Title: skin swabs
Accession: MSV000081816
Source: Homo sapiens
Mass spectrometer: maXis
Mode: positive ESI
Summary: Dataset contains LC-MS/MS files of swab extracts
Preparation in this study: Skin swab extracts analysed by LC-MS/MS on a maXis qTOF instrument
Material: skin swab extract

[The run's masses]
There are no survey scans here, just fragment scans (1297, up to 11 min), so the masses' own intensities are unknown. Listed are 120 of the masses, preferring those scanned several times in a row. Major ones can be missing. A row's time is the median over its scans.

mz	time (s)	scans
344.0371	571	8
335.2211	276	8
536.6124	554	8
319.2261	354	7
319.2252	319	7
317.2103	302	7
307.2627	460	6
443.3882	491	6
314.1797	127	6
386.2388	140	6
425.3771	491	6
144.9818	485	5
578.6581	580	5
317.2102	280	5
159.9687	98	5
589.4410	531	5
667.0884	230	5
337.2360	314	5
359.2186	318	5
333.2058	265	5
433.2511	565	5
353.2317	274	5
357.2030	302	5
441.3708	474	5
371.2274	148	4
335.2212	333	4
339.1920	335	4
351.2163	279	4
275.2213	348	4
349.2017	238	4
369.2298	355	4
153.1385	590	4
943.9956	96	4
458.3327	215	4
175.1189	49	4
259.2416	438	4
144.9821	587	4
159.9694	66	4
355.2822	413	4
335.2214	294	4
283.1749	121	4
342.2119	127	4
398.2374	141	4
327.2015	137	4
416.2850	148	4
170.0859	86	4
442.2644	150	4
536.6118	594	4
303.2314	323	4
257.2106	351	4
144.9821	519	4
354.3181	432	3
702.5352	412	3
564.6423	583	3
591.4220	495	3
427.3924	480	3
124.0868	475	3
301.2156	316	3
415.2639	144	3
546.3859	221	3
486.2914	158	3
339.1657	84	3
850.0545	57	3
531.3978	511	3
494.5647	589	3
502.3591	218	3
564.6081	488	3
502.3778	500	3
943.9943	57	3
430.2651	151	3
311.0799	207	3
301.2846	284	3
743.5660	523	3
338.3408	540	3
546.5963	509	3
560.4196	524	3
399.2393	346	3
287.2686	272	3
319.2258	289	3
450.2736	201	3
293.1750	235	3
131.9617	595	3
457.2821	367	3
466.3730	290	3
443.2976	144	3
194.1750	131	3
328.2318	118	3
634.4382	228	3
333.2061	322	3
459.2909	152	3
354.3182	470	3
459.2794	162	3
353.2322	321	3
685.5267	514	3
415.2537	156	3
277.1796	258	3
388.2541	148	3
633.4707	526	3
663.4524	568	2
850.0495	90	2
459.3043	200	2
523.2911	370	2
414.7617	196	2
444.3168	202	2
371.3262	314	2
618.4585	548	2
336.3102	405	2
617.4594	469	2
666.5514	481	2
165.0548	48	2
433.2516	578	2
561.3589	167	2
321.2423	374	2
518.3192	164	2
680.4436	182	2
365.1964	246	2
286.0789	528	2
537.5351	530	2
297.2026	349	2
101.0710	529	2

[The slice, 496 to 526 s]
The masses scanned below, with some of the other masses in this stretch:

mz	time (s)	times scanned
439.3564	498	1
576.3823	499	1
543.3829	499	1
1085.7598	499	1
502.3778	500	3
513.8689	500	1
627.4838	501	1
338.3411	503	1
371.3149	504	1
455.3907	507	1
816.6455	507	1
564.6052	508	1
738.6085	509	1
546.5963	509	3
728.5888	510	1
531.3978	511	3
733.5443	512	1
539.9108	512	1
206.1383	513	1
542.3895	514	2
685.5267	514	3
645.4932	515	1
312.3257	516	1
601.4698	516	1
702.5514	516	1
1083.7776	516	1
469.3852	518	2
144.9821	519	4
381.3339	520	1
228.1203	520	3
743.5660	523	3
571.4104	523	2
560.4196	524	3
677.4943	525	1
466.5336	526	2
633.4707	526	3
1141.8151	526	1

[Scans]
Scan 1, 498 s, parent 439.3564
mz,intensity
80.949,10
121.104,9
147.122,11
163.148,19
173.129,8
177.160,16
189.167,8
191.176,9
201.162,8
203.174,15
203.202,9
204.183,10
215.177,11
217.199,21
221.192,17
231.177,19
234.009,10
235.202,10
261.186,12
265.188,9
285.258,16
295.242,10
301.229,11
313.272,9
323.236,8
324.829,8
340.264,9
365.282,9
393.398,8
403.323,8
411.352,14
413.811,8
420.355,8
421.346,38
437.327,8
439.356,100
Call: Ion formula C30H47O2+; adduct and structure open.

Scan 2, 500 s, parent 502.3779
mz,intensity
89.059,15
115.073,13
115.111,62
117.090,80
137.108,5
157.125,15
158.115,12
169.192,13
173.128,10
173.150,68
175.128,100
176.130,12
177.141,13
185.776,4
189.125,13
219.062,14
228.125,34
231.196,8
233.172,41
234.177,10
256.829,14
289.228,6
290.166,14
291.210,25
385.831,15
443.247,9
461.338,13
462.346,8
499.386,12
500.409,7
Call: Small ions: 137.108 C8H13N2+, 89.059 C4H9O2+.

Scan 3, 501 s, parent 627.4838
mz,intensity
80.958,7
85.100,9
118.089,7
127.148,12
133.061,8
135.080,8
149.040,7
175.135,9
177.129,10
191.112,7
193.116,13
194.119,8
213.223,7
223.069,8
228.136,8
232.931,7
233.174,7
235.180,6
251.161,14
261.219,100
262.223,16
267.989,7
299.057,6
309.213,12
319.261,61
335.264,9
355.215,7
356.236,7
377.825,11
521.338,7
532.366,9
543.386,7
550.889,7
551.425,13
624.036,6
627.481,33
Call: Small ions: 127.148 C9H19+, 85.100 C6H13+.

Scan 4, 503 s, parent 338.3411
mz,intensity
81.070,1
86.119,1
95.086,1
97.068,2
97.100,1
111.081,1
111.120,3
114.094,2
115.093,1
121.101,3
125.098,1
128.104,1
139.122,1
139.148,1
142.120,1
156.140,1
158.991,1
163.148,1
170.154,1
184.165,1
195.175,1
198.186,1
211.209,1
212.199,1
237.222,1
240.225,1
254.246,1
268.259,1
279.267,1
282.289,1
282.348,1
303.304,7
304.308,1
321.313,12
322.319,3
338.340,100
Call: Ion formula C22H44NO+; adduct and structure open.
Fragment ions:
338.340 C22H44NO+ (precursor)
321.313 C22H41O+ (NH3 lost)
303.304 C22H39+ (H2O + NH3 lost)
279.267 C19H35O+ (C3H9N lost)
254.246 C16H32NO+ (C6H12 lost)
237.222 C16H29O+
212.199 C13H26NO+
198.186 C12H24NO+
195.175 C13H23O+
170.154 C10H20NO+
163.148 C12H19+
139.148 C10H19+
121.101 C9H13+
111.081 C7H11O+
97.100 C7H13+
95.086 C7H11+
81.070 C6H9+

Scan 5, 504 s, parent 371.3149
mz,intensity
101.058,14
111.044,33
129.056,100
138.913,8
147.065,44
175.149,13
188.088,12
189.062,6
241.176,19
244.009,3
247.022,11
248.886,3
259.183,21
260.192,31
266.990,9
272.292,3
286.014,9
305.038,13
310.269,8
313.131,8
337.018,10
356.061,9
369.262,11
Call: Ion formula C22H43O4+; adduct and structure open.
Fragment ions:
175.149 C13H19+
147.065 C6H11O4+
129.056 C6H9O3+
111.044 C6H7O2+
101.058 C5H9O2+

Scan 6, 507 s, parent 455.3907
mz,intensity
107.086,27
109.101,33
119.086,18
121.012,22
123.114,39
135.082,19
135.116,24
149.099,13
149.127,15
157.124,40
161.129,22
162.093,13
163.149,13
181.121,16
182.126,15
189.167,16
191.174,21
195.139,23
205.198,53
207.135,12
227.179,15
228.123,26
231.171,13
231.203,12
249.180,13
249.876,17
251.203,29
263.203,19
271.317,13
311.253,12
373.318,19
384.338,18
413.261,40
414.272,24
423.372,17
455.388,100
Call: Small ions: 163.149 C12H19+, 157.124 C9H17O2+, 149.127 C6H17N2O2+.

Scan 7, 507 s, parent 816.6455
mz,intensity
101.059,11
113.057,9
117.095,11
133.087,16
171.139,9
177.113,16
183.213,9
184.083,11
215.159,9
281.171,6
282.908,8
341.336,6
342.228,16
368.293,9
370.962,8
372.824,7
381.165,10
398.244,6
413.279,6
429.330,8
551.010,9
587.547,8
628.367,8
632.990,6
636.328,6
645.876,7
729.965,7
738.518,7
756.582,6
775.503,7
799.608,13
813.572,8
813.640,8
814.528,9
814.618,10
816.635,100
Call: Best ion formula, uncertain: C42H90NO13+. This scan alone may not settle the call.

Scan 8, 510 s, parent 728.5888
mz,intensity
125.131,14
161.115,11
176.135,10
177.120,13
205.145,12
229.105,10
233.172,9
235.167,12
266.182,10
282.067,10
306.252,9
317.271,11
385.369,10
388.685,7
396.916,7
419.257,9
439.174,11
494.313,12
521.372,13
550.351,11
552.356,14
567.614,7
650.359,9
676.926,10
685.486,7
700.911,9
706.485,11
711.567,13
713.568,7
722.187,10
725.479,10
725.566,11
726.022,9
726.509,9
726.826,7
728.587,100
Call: Best ion formula, uncertain: C38H82NO11+. This scan alone may not settle the call.

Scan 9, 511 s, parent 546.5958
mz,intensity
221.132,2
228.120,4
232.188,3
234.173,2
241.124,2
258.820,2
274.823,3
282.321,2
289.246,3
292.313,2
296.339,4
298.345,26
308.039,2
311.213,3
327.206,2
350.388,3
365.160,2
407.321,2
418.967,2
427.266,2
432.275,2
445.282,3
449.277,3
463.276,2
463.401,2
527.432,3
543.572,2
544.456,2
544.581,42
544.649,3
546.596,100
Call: Candidate ion formulas, none certain: C38H76N+ 0.29.

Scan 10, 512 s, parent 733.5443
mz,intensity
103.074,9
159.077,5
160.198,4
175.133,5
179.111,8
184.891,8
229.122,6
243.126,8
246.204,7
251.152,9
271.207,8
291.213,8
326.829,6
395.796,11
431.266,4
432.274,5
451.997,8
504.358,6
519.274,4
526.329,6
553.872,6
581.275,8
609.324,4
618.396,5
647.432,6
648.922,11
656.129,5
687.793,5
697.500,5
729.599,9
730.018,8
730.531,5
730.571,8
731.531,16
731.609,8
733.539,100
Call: Best ion formula, uncertain: C38H78NaO11+. Another ion of the same compound would help confirm this.

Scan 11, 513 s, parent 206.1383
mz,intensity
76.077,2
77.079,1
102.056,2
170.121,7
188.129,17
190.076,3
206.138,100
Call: [M+H]+ of C9H19NO4; probably Dexpanthenol, CC(C)(CO)C(O)C(=O)NCCCO or a near isomer. Class: Fatty Acyls.
Structure candidates for C9H19NO4 [M+H]+, most likely first:
Dexpanthenol, CC(C)(CO)C(O)C(=O)NCCCO: 37%
2,2-dihydroxy-N-(3-hydroxypropyl)-3,3-dimethylbutanamide, CC(C)(C)C(O)(O)C(=O)NCCCO: 3%
CC(O)CNC(=O)C(O)C(C)(C)CO (in silico): 3%
something else: 57%
Fragment ions:
206.138 C9H20NO4+ (precursor)
188.129 C9H18NO3+ (H2O lost)
102.056 C4H8NO2+
76.077 C3H10NO+

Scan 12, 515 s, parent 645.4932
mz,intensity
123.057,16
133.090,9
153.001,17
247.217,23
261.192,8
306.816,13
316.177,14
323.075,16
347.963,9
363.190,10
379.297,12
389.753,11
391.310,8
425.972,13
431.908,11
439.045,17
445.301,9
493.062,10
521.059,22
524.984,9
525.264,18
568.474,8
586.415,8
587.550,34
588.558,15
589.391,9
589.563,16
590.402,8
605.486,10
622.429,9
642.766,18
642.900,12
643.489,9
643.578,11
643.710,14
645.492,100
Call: Best ion formula, uncertain: C34H70NaO9+. Another ion of the same compound would help confirm this. Much of the strong signal is not assigned to this ion.

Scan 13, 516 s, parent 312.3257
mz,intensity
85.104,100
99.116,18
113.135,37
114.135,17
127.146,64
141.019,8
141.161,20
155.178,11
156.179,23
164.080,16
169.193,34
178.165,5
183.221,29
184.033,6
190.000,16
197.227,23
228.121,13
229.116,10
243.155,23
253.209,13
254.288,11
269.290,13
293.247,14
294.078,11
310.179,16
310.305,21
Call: Best ion formula, uncertain: C20H42NO+. This scan alone may not settle the call. Much of the strong signal is not assigned to this ion.

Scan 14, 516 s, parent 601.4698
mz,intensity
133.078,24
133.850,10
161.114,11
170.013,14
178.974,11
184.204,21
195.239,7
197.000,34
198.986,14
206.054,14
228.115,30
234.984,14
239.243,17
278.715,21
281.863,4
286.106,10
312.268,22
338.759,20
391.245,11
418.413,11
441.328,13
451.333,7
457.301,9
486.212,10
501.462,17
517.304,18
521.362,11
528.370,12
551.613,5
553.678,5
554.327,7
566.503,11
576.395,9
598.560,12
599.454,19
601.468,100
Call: Best ion formula, uncertain: C32H66NaO8+. Another ion of the same compound would help confirm this.

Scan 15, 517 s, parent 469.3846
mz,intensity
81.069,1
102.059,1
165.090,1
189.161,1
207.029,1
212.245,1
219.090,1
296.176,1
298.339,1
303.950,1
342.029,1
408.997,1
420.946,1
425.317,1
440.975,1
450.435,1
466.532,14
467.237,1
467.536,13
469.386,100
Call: Ion formula C26H54NaO5+; adduct and structure open. Another ion of the same compound would help confirm this.

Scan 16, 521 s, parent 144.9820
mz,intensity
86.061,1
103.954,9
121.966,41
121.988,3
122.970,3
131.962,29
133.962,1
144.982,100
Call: Reads as inorganic or metal-containing ion.

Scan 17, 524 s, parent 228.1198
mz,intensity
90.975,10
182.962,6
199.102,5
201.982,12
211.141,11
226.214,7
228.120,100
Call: Ion formula C9H19NNaO4+; adduct and structure open. Another ion of the same compound would help confirm this.

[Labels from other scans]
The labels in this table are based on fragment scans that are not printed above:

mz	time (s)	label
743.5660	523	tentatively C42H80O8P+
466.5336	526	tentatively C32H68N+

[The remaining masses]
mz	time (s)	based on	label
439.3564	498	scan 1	probably C30H47O2+
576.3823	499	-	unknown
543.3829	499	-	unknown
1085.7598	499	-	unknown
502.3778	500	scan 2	unknown
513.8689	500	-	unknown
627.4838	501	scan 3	unknown
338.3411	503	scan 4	C22H44NO+
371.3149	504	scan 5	C22H43O4+
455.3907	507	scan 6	unknown
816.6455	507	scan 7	tentatively C42H90NO13+
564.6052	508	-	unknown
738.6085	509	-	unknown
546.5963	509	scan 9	unknown
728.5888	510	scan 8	tentatively C38H82NO11+
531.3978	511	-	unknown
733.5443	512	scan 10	tentatively C38H78NaO11+
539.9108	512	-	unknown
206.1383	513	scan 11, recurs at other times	likely Dexpanthenol or an isomer, C9H19NO4 [M+H]+ (perhaps background, or a peak's tail)
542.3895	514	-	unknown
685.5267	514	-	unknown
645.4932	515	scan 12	tentatively C34H70NaO9+ (the spectrum may be mixed)
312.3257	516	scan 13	tentatively C20H42NO+ (the spectrum may be mixed)
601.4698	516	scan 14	tentatively C32H66NaO8+
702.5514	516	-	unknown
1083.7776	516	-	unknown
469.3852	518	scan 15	probably C26H54NaO5+
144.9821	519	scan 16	probably an inorganic or metal-containing ion
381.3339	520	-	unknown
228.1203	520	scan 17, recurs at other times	probably C9H19NNaO4+ (perhaps background, or a peak's tail)
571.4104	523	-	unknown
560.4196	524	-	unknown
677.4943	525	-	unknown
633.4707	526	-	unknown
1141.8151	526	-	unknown